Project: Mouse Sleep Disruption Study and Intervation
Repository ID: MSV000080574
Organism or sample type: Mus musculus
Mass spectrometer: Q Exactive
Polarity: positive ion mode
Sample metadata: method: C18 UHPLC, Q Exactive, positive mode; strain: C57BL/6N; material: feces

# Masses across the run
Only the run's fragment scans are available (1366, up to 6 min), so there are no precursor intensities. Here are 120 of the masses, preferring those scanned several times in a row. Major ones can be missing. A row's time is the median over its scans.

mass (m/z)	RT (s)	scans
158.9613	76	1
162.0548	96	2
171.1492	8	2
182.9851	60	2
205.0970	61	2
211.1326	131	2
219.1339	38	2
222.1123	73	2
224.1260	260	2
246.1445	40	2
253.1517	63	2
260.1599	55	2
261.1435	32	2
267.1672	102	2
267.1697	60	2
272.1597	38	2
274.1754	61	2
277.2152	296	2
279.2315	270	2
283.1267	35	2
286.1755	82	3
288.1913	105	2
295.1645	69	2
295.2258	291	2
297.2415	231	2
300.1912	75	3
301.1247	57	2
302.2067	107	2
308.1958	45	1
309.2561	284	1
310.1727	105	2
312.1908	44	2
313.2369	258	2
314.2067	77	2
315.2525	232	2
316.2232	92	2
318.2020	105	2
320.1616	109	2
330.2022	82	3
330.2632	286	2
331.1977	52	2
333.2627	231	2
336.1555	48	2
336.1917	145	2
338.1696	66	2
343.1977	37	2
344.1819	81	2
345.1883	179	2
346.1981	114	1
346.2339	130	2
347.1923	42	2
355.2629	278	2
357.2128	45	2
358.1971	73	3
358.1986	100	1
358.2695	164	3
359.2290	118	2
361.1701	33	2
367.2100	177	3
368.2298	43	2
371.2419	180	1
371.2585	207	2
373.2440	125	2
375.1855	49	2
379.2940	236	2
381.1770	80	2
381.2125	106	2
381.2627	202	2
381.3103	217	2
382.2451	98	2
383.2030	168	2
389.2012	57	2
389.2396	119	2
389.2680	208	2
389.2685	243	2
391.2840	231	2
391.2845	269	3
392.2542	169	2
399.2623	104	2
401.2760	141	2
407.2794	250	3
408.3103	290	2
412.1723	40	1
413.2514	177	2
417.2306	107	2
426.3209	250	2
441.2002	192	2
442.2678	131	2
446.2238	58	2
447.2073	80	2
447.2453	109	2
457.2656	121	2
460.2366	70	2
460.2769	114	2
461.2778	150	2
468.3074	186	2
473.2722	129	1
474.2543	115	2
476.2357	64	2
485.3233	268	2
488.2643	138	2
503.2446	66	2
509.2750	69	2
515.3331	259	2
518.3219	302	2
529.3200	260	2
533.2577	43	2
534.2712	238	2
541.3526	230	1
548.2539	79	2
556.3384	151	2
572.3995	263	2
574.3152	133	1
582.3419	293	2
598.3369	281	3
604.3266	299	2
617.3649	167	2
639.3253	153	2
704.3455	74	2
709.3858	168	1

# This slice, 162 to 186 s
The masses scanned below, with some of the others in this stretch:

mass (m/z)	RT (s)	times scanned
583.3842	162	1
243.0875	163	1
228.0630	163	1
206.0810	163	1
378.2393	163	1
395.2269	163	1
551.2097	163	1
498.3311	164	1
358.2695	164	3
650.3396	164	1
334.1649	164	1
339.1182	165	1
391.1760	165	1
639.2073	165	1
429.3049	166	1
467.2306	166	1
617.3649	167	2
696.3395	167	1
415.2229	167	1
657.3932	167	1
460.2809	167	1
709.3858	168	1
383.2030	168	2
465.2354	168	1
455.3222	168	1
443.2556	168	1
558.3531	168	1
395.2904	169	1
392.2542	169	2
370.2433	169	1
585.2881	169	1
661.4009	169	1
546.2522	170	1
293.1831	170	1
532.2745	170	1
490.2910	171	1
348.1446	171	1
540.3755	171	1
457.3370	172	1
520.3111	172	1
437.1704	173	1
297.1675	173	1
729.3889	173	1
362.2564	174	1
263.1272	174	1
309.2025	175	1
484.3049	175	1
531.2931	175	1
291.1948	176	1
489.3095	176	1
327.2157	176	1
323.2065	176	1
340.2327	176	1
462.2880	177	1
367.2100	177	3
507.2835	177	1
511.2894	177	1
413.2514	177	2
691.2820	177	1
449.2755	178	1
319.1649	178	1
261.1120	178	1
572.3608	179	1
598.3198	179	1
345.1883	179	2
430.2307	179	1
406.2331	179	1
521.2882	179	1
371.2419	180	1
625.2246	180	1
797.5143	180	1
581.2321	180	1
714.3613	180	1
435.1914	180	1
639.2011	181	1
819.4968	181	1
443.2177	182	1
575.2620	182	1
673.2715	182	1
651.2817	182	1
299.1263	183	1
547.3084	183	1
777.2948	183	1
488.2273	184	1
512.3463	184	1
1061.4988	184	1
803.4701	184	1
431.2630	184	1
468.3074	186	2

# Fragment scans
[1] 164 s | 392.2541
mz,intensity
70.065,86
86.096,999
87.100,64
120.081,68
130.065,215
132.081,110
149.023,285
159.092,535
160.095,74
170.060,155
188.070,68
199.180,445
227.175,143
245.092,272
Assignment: [M+H]+ of C21H33N3O4; a weak lead is Leu-Leu-Phe, CC(C)CC(N)C(=O)NC(CC(C)C)C(=O)NC(Cc1ccccc1)C(=O)O or something close to it. (p = 0.52).
Peak formulas, by exact mass: 70.065 = C4H8N+ | 86.096 = C5H12N+ | 130.065 = C9H8N+ | 132.081 = C9H10N+ | 149.023 = C8H5O3+ | 159.092 = C10H11N2+ | 170.060 = C11H8NO+ | 188.070 = C11H10NO2+ | 199.180 = C11H23N2O+ (C10H11NO3 lost) | 227.175 = C12H23N2O2+ (C9H11NO2 lost)
Ranked candidates for C21H33N3O4 [M+H]+: Leu-Leu-Phe, CC(C)CC(N)C(=O)NC(CC(C)C)C(=O)NC(Cc1ccccc1)C(=O)O, p=10% | Leu-Ile-Phe, CCC(C)C(NC(=O)C(N)CC(C)C)C(=O)NC(Cc1ccccc1)C(=O)O, p=4% | none of these, p=86%

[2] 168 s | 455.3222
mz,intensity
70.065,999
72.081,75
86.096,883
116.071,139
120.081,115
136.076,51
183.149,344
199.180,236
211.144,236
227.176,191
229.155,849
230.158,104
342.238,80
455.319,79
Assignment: Likely formula C23H42N4O5 ([M+H]+, ion C23H43N4O5+). (p = 0.99).
Peak formulas, by exact mass: 70.065 = C4H8N+ | 72.081 = C4H10N+ | 86.096 = C5H12N+ | 116.071 = C5H10NO2+ | 136.076 = C8H10NO+ | 183.149 = C10H19N2O+ | 199.180 = C11H23N2O+ | 211.144 = C11H19N2O2+ | 227.176 = C12H23N2O2+ | 229.155 = C11H21N2O3+ | 342.238 = C17H32N3O4+ (C6H11NO lost) | 455.319 = precursor

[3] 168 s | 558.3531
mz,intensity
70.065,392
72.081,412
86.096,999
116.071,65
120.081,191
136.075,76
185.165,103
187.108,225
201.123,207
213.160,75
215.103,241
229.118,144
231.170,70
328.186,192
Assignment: Fragments with one fitting formula: 116.071 C5H10NO2+, 86.096 C5H12N+, 72.081 C4H10N+, 70.065 C4H8N+. Tentative formulas, best first: C31H48N3O6+, score 0.18. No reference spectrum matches.

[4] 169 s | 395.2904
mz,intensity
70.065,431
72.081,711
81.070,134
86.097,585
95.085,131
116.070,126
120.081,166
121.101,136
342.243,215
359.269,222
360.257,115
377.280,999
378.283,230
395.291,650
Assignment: Likely formula C22H38N2O4 ([M+H]+, ion C22H39N2O4+). (p = 0.90).
Peak formulas, by exact mass: 70.065 = C4H8N+ | 72.081 = C4H10N+ | 81.070 = C6H9+ | 86.097 = C5H12N+ | 95.085 = C7H11+ | 116.070 = C5H10NO2+ | 121.101 = C9H13+ | 342.243 = C22H32NO2+ (2 H2O + NH3 lost) | 359.269 = C22H35N2O2+ (2 H2O lost) | 377.280 = C22H37N2O3+ (H2O lost) | 395.291 = precursor

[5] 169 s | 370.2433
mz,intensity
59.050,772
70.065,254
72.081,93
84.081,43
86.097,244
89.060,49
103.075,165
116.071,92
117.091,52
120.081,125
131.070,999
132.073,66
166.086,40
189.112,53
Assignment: The ion is C16H36NO8+. (p = 0.97).
Peak formulas, by exact mass: 59.050 = C3H7O+ | 89.060 = C4H9O2+ | 103.075 = C5H11O2+ | 117.091 = C6H13O2+ | 131.070 = C6H11O3+ | 166.086 = C9H12NO2+ | 189.112 = C9H17O4+

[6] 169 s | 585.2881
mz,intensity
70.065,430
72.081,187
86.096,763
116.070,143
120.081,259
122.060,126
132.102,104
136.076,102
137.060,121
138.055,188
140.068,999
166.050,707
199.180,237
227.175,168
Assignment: Fragments with one fitting formula: 116.070 C5H10NO2+, 86.096 C5H12N+, 72.081 C4H10N+, 70.065 C4H8N+. Formula: undetermined. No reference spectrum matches.

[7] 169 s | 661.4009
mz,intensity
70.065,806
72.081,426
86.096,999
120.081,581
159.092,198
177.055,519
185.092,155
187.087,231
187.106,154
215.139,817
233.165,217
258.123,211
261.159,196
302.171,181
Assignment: Fragments with one fitting formula: 159.092 C10H11N2+, 86.096 C5H12N+, 72.081 C4H10N+, 70.065 C4H8N+. Formula: undetermined. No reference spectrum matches.

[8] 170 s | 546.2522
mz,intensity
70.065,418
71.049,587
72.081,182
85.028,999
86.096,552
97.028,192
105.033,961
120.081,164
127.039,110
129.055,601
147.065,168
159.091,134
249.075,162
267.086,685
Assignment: The ion is C25H40NO12+. (p = 0.95).
Peak formulas, by exact mass: 71.049 = C4H7O+ | 85.028 = C4H5O2+ | 97.028 = C5H5O2+ | 105.033 = C7H5O+ | 127.039 = C6H7O3+ | 129.055 = C6H9O3+ | 147.065 = C6H11O4+ | 249.075 = C13H13O5+ | 267.086 = C13H15O6+

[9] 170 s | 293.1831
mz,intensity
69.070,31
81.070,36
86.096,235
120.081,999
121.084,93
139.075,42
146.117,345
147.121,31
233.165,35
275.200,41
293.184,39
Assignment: Fragments with one fitting formula: 86.096 C5H12N+. Formula: undetermined. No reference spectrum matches.

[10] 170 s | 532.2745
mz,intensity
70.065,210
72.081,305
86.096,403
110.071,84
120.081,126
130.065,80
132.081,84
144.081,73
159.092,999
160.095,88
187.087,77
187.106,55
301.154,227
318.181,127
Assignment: Likely formula C26H37N5O7 ([M+H]+, ion C26H38N5O7+). (p = 0.90).
Peak formulas, by exact mass: 70.065 = C4H8N+ | 72.081 = C4H10N+ | 86.096 = C5H12N+ | 110.071 = C5H8N3+ | 130.065 = C9H8N+ | 132.081 = C9H10N+ | 144.081 = C10H10N+ | 159.092 = C10H11N2+ | 187.087 = C11H11N2O+ | 301.154 = C17H21N2O3+ | 318.181 = C17H24N3O3+
Ranked candidates for C26H37N5O7 [M+H]+: CCC(C)C(NC(=O)C(Cc1c[nH]c2ccccc12)NC(=O)C(CC(=O)O)NC(=O)C(N)C(C)C)C(=O)O (in silico), p=8% | CC(C)CC(NC(=O)C(Cc1c[nH]c2ccccc12)NC(=O)C(CC(=O)O)NC(=O)C(N)C(C)C)C(=O)O (in silico), p=4% | none of these, p=88%

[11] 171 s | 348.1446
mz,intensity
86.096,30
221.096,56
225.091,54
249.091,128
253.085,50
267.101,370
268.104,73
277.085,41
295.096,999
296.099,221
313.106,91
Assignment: Likely formula C18H18O6 ([M+NH4]+, ion C18H22NO6+). (p = 0.99).
Peak formulas, by exact mass: 221.096 = C16H13O+ | 225.091 = C15H13O2+ (C3H9NO4 lost) | 249.091 = C17H13O2+ | 253.085 = C16H13O3+ | 267.101 = C17H15O3+ | 277.085 = C18H13O3+ | 295.096 = C18H15O4+ (2 H2O + NH3 lost) | 313.106 = C18H17O5+ (H2O + NH3 lost)
Ranked candidates for C18H18O6 [M+NH4]+: O=C(O)CCc1ccc(O)c(-c2cc(CCC(=O)O)ccc2O)c1, p=21% | 2,2-bis(3-hydroxyphenyl)hexanedioic acid, O=C(O)CCCC(C(=O)O)(c1cccc(O)c1)c1cccc(O)c1, p=5% | none of these, p=74%

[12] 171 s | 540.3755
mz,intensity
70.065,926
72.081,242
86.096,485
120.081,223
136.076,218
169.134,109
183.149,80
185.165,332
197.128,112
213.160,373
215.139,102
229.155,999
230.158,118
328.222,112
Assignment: Likely formula C27H49N5O6 ([M+H]+, ion C27H50N5O6+). (p = 0.99).
Peak formulas, by exact mass: 70.065 = C4H8N+ | 72.081 = C4H10N+ | 86.096 = C5H12N+ | 136.076 = C8H10NO+ | 169.134 = C9H17N2O+ | 183.149 = C10H19N2O+ | 185.165 = C10H21N2O+ | 197.128 = C10H17N2O2+ | 213.160 = C11H21N2O2+ | 215.139 = C10H19N2O3+ | 229.155 = C11H21N2O3+ | 328.222 = C16H30N3O4+

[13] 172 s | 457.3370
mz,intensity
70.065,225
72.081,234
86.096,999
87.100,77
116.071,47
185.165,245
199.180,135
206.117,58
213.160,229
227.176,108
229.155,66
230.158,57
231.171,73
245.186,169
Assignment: The ion is C23H45N4O5+. (p = 1.00).
Peak formulas, by exact mass: 70.065 = C4H8N+ | 72.081 = C4H10N+ | 86.096 = C5H12N+ | 116.071 = C5H10NO2+ | 185.165 = C10H21N2O+ | 199.180 = C11H23N2O+ | 206.117 = C12H16NO2+ | 213.160 = C11H21N2O2+ | 227.176 = C12H23N2O2+ | 229.155 = C11H21N2O3+ | 231.171 = C11H23N2O3+ | 245.186 = C12H25N2O3+

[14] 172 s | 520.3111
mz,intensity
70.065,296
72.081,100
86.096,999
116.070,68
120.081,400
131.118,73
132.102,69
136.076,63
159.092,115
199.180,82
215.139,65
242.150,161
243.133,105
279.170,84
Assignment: Tentative composition C25H47N2O7S+. What was isolated is the M+1 isotope of that ion. (p = 0.53)

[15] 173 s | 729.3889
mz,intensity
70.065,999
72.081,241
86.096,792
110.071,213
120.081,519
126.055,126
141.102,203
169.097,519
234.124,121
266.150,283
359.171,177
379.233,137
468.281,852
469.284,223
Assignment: Likely formula C35H52N8O9 ([M+H]+, ion C35H53N8O9+). This scan alone may not settle the call. (p = 0.83).
Peak formulas, by exact mass: 70.065 = C4H8N+ | 72.081 = C4H10N+ | 86.096 = C5H12N+ | 110.071 = C5H8N3+ | 126.055 = C6H8NO2+ | 141.102 = C7H13N2O+ | 169.097 = C8H13N2O2+ | 234.124 = C12H16N3O2+ | 266.150 = C13H20N3O3+ | 468.281 = C22H38N5O6+
Ranked candidates for C35H52N8O9 [M+H]+: CC(C)CC(NC(=O)C(C)NC(=O)C1CCCN1C(=O)C1CCCN1C(=O)C(Cc1ccccc1)NC(=O)C(N)CC(N)=O)C(=O)NC(C)C(=O)O (in silico), p=15% | none of these, p=85%

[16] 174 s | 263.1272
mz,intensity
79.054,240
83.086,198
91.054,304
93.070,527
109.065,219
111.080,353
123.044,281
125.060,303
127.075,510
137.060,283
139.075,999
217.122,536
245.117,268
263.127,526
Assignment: The ion is C15H19O4+. (p = 1.00).
Peak formulas, by exact mass: 79.054 = C6H7+ (C9H12O4 lost) | 83.086 = C6H11+ (C9H8O4 lost) | 91.054 = C7H7+ (C8H12O4 lost) | 93.070 = C7H9+ (C8H10O4 lost) | 109.065 = C7H9O+ (C8H10O3 lost) | 111.080 = C7H11O+ (C8H8O3 lost) | 123.044 = C7H7O2+ (C8H12O2 lost) | 125.060 = C7H9O2+ (C8H10O2 lost) | 127.075 = C7H11O2+ (C8H8O2 lost) | 137.060 = C8H9O2+ (C7H10O2 lost) | 139.075 = C8H11O2+ (C7H8O2 lost) | 217.122 = C14H17O2+ (CH2O2 lost) | 245.117 = C15H17O3+ (H2O lost) | 263.127 = precursor

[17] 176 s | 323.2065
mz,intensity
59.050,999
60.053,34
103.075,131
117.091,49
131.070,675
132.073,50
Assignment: Likely formula C15H30O7 ([M+H]+, ion C15H31O7+). (p = 0.99).
Peak formulas, by exact mass: 59.050 = C3H7O+ | 103.075 = C5H11O2+ | 117.091 = C6H13O2+ | 131.070 = C6H11O3+ (C9H20O4 lost)
Ranked candidates for C15H30O7 [M+H]+: CC(O)COC(C)COC(C)COC(C)COC(C)C(=O)O (in silico), p=16% | CC(O)COC(C)COC(C)COC(C)COCCC(=O)O, p=3% | none of these, p=81%

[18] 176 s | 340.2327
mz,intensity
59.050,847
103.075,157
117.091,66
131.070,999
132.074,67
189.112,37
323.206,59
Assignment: Appears at about the same time as scan 17, and the two masses fit one molecule, C15H30O7, as [M+H]+ there and [M+NH4]+ here. That would make the ion C15H34NO7+.
Peak formulas, by exact mass: 59.050 = C3H7O+ | 103.075 = C5H11O2+ | 117.091 = C6H13O2+ | 131.070 = C6H11O3+ | 323.206 = C15H31O7+ (NH3 lost)
Ranked candidates for C15H30O7 [M+NH4]+: CC(O)COC(C)COC(C)COC(C)COC(C)C(=O)O (in silico), p=17% | none of these, p=83%

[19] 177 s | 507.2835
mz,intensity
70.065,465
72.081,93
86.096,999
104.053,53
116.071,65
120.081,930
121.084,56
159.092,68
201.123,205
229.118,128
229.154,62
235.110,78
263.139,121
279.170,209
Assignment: Likely formula C25H38N4O7 ([M+H]+, ion C25H39N4O7+). (p = 0.80).
Peak formulas, by exact mass: 70.065 = C4H8N+ | 72.081 = C4H10N+ | 86.096 = C5H12N+ | 116.071 = C5H10NO2+ | 159.092 = C10H11N2+ | 201.123 = C9H17N2O3+ | 229.118 = C10H17N2O4+ | 229.154 = C11H21N2O3+ | 263.139 = C14H19N2O3+ | 279.170 = C15H23N2O3+

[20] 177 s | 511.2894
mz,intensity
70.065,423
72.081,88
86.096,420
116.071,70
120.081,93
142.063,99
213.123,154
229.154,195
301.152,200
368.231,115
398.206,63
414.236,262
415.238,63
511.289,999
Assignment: Likely formula C26H40N4O5 ([M+Na]+, ion C26H40N4NaO5+). (p = 0.91).
Peak formulas, by exact mass: 70.065 = C4H8N+ | 72.081 = C4H10N+ | 86.096 = C5H12N+ | 116.071 = C5H10NO2+ | 142.063 = C8H9NNa+ | 213.123 = C10H17N2O3+ | 229.154 = C11H21N2O3+ | 511.289 = precursor

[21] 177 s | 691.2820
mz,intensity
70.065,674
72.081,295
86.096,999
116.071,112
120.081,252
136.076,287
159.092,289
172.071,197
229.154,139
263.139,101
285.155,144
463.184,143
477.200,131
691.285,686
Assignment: Tentative composition C35H44N2NaO11+. This ion alone may not settle the call. (p = 0.76).
Peak formulas, by exact mass: 70.065 = C4H8N+ | 72.081 = C4H10N+ | 86.096 = C5H12N+ | 116.071 = C5H10NO2+ | 136.076 = C8H10NO+ | 159.092 = C10H11N2+ | 229.154 = C11H21N2O3+ | 285.155 = C11H25O8+ | 691.285 = precursor

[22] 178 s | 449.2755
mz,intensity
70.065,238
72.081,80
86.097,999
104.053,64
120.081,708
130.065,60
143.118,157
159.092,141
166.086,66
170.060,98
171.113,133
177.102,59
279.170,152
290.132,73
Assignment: Likely formula C23H36N4O5 ([M+H]+, ion C23H37N4O5+). (p = 0.95).
Peak formulas, by exact mass: 70.065 = C4H8N+ | 72.081 = C4H10N+ | 86.097 = C5H12N+ | 130.065 = C9H8N+ | 143.118 = C7H15N2O+ | 159.092 = C10H11N2+ | 166.086 = C9H12NO2+ | 170.060 = C11H8NO+ | 171.113 = C8H15N2O2+ | 177.102 = C10H13N2O+ | 279.170 = C15H23N2O3+ (C8H14N2O2 lost)

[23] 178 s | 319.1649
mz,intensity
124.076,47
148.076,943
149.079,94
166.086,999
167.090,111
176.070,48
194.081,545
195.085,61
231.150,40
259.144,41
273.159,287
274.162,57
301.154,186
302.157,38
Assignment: Likely formula C17H22N2O4 ([M+H]+, ion C17H23N2O4+). (p = 0.96).
Peak formulas, by exact mass: 124.076 = C7H10NO+ (C10H13NO3 lost) | 148.076 = C9H10NO+ (C8H13NO3 lost) | 166.086 = C9H12NO2+ (C8H11NO2 lost) | 176.070 = C10H10NO2+ (C7H13NO2 lost) | 194.081 = C10H12NO3+ (C7H11NO lost) | 231.150 = C14H19N2O+ (C3H4O3 lost) | 259.144 = C15H19N2O2+ (C2H4O2 lost) | 273.159 = C16H21N2O2+ (CH2O2 lost) | 301.154 = C17H21N2O3+ (H2O lost)

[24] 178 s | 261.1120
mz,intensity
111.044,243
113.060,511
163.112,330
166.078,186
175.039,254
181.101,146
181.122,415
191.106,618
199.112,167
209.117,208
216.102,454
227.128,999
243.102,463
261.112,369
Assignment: Likely formula C15H16O4 ([M+H]+, ion C15H17O4+). (p = 0.88).
Peak formulas, by exact mass: 111.044 = C6H7O2+ (C9H10O2 lost) | 113.060 = C6H9O2+ (C9H8O2 lost) | 163.112 = C11H15O+ (C4H2O3 lost) | 166.078 = C13H10+• | 175.039 = C10H7O3+ (C5H10O lost) | 181.101 = C14H13+ (CH4O4 lost) | 191.106 = C12H15O2+ (C3H2O2 lost) | 199.112 = C14H15O+ (CH2O3 lost) | 243.102 = C15H15O3+ (H2O lost) | 261.112 = precursor

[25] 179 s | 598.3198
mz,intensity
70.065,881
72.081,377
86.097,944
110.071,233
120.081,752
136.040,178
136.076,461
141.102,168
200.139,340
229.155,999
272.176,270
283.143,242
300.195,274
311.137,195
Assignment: Tentative composition C31H44N5O7+. (p = 0.70).
Peak formulas, by exact mass: 70.065 = C4H8N+ | 72.081 = C4H10N+ | 86.097 = C5H12N+ | 110.071 = C5H8N3+ | 136.040 = C7H6NO2+ | 136.076 = C8H10NO+ | 141.102 = C7H13N2O+ | 200.139 = C9H18N3O2+ | 229.155 = C11H21N2O3+ | 272.176 = C16H22N3O+ | 283.143 = C17H19N2O2+ | 300.195 = C19H26NO2+

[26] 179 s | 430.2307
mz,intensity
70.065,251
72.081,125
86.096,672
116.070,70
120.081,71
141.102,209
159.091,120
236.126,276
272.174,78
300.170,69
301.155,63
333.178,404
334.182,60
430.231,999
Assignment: Fragments with one fitting formula: 159.091 C10H11N2+, 116.070 C5H10NO2+, 86.096 C5H12N+, 72.081 C4H10N+, 70.065 C4H8N+. Formula: undetermined. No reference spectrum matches.

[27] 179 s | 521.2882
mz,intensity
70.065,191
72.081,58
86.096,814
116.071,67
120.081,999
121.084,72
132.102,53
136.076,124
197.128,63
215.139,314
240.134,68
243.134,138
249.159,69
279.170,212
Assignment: Fragments with one fitting formula: 132.102 C6H14NO2+, 116.071 C5H10NO2+, 86.096 C5H12N+, 72.081 C4H10N+, 70.065 C4H8N+. Formula: undetermined. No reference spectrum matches.

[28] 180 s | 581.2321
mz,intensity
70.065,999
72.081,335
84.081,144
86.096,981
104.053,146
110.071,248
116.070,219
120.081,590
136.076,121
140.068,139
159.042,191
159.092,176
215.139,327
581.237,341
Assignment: Tentative composition C27H37N2O12+. This ion alone may not settle the call. (p = 0.62).
Peak formulas, by exact mass: 70.065 = C4H8N+ | 72.081 = C4H10N+ | 84.081 = C5H10N+ | 86.096 = C5H12N+ | 116.070 = C5H10NO2+ | 136.076 = C8H10NO+ | 159.092 = C10H11N2+ | 215.139 = C10H19N2O3+ | 581.237 = precursor

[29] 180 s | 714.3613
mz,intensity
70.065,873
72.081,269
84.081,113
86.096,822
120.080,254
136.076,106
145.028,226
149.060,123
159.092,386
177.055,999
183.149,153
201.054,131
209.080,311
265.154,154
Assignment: Fragments with one fitting formula: 159.092 C10H11N2+, 136.076 C8H10NO+, 86.096 C5H12N+, 84.081 C5H10N+, 72.081 C4H10N+, 70.065 C4H8N+. Formula: undetermined. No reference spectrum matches.

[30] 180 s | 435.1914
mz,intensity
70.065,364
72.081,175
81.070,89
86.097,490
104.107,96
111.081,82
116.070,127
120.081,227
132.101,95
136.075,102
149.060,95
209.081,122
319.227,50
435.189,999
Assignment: Tentative formulas, best first: C25H27N2O5+, score 0.51. The first would be C25H26N2O5 as [M+H]+. Under C25H27N2O5+: assigned ions: 209.081 C11H13O4+, 149.060 C9H9O2+, 136.075 C8H10NO+, 132.101 C6H14NO2+, 116.070 C5H10NO2+, 111.081 C7H11O+, 104.107 C5H14NO+, 86.097 C5H12N+, 81.070 C6H9+, 72.081 C4H10N+, 70.065 C4H8N+. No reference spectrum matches.

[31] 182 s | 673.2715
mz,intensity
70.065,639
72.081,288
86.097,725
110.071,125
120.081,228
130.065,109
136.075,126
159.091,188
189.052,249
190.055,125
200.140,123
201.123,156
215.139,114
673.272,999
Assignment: Fragments with one fitting formula: 159.091 C10H11N2+, 130.065 C9H8N+, 86.097 C5H12N+, 72.081 C4H10N+, 70.065 C4H8N+. Formula: undetermined. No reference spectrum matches.

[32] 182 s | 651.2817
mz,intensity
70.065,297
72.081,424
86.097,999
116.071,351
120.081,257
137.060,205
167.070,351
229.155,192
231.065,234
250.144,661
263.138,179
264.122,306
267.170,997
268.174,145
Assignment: Fragments with one fitting formula: 116.071 C5H10NO2+, 86.097 C5H12N+, 72.081 C4H10N+, 70.065 C4H8N+. Tentative formulas, best first: C24H47N2O18+, score 0.14. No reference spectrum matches.

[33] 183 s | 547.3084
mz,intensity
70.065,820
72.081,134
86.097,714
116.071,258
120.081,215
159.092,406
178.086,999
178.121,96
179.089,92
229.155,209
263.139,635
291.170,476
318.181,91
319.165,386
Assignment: Likely formula C28H42N4O7 ([M+H]+, ion C28H43N4O7+). This scan alone may not settle the call. (p = 0.79).
Peak formulas, by exact mass: 70.065 = C4H8N+ | 72.081 = C4H10N+ | 86.097 = C5H12N+ | 116.071 = C5H10NO2+ | 159.092 = C10H11N2+ | 178.086 = C10H12NO2+ | 229.155 = C11H21N2O3+ | 263.139 = C14H19N2O3+ | 291.170 = C16H23N2O3+ | 318.181 = C17H24N3O3+ | 319.165 = C17H23N2O4+

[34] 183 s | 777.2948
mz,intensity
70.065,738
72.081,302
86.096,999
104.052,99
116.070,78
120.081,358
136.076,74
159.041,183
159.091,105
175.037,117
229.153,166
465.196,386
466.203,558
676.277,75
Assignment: Fragments with one fitting formula: 159.091 C10H11N2+, 136.076 C8H10NO+, 116.070 C5H10NO2+, 86.096 C5H12N+, 72.081 C4H10N+, 70.065 C4H8N+. Formula: undetermined. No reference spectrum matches.

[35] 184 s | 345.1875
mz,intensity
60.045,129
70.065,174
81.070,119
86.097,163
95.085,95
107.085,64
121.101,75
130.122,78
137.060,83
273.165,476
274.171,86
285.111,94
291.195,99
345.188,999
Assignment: Appears at about the same time as scan 17, and together they fit one molecule, C15H30O7, as [M+H]+ there and [M+Na]+ here. Going by this scan only: Fragments with one fitting formula: 121.101 C9H13+, 107.085 C8H11+, 95.085 C7H11+, 86.097 C5H12N+, 81.070 C6H9+, 70.065 C4H8N+, 60.045 C2H6NO+. Formula: undetermined. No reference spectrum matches.

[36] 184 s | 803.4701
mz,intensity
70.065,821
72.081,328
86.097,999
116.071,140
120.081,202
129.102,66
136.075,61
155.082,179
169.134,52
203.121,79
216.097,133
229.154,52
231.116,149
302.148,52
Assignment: Fragments with one fitting formula: 169.134 C9H17N2O+, 116.071 C5H10NO2+, 86.097 C5H12N+, 72.081 C4H10N+, 70.065 C4H8N+. Formula: undetermined. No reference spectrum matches.

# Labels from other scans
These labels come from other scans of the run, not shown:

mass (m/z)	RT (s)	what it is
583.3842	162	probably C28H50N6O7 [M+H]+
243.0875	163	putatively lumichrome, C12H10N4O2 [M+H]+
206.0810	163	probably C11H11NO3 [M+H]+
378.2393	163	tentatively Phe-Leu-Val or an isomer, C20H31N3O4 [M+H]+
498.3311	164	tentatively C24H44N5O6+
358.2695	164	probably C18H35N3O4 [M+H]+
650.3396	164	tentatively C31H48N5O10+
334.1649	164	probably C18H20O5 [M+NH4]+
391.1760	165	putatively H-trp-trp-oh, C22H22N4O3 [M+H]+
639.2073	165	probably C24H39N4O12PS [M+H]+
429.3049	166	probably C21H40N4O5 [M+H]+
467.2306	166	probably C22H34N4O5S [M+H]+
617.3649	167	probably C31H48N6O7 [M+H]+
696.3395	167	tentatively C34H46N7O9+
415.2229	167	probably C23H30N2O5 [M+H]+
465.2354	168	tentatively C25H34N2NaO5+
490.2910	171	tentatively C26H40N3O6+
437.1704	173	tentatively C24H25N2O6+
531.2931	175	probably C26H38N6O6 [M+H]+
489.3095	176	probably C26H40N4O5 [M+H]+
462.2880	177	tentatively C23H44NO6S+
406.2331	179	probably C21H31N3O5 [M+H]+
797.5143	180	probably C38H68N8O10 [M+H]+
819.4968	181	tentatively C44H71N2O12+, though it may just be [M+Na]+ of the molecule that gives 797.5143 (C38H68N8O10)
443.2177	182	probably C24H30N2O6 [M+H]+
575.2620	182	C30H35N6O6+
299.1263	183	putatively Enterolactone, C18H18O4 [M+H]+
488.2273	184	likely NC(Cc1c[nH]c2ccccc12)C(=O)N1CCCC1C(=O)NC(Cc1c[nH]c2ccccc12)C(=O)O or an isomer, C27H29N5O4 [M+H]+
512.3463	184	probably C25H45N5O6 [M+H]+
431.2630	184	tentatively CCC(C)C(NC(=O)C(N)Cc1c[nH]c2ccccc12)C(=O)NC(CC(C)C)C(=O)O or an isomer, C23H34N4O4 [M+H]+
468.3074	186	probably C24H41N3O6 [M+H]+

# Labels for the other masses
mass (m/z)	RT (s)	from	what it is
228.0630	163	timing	probably [M+Na]+ of the molecule that gives 206.0810 (C11H11NO3)
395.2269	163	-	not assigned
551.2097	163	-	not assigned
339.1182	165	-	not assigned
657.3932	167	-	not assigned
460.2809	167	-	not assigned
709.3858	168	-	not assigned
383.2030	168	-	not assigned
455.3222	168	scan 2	probably C23H42N4O5 [M+H]+
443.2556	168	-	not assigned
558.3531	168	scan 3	not assigned
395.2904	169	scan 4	probably C22H38N2O4 [M+H]+
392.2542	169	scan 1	tentatively Leu-Leu-Phe or an isomer, C21H33N3O4 [M+H]+
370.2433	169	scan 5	C16H36NO8+
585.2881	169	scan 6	not assigned
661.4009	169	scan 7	not assigned
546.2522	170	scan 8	C25H40NO12+
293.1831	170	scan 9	not assigned
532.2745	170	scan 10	probably C26H37N5O7 [M+H]+
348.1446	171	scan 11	probably C18H18O6 [M+NH4]+
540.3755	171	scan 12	probably C27H49N5O6 [M+H]+
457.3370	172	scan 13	C23H45N4O5+
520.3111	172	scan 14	perhaps an isotope peak of C25H47N2O7S+
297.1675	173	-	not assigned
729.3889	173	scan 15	probably C35H52N8O9 [M+H]+
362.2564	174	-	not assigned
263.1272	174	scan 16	C15H19O4+
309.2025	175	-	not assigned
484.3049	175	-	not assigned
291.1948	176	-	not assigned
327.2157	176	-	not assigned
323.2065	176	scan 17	probably C15H30O7 [M+H]+
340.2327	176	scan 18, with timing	probably [M+NH4]+ of the molecule that gives 323.2065 (C15H30O7)
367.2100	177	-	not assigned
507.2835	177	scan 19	probably C25H38N4O7 [M+H]+
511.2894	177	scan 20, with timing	probably [M+Na]+ of the molecule that gives 489.3095 (C26H40N4O5)
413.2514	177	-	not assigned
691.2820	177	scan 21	tentatively C35H44N2NaO11+
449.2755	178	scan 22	probably C23H36N4O5 [M+H]+
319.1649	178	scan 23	probably C17H22N2O4 [M+H]+
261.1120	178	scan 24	probably C15H16O4 [M+H]+
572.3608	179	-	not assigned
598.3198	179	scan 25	tentatively C31H44N5O7+
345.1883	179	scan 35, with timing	probably [M+Na]+ of the molecule that gives 323.2065 (C15H30O7)
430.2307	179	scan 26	not assigned
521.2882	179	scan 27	not assigned
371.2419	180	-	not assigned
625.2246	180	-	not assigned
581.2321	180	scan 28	tentatively C27H37N2O12+
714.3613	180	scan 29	not assigned
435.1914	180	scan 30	not assigned
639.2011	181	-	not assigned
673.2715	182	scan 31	not assigned
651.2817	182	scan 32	not assigned
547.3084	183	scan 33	probably C28H42N4O7 [M+H]+
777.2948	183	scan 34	not assigned
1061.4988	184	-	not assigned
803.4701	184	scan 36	not assigned

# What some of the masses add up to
- At 163 s, 2 masses probably come from one molecule, C11H11NO3: 206.0810 [M+H]+ and 228.0630 [M+Na]+.
- At 176 s, 2 masses probably come from one molecule, C26H40N4O5: 489.3095 [M+H]+ and 511.2894 [M+Na]+.
- At 176 s, 3 masses probably come from one molecule, C15H30O7: 323.2065 [M+H]+, 345.1883 [M+Na]+ and 340.2327 [M+NH4]+.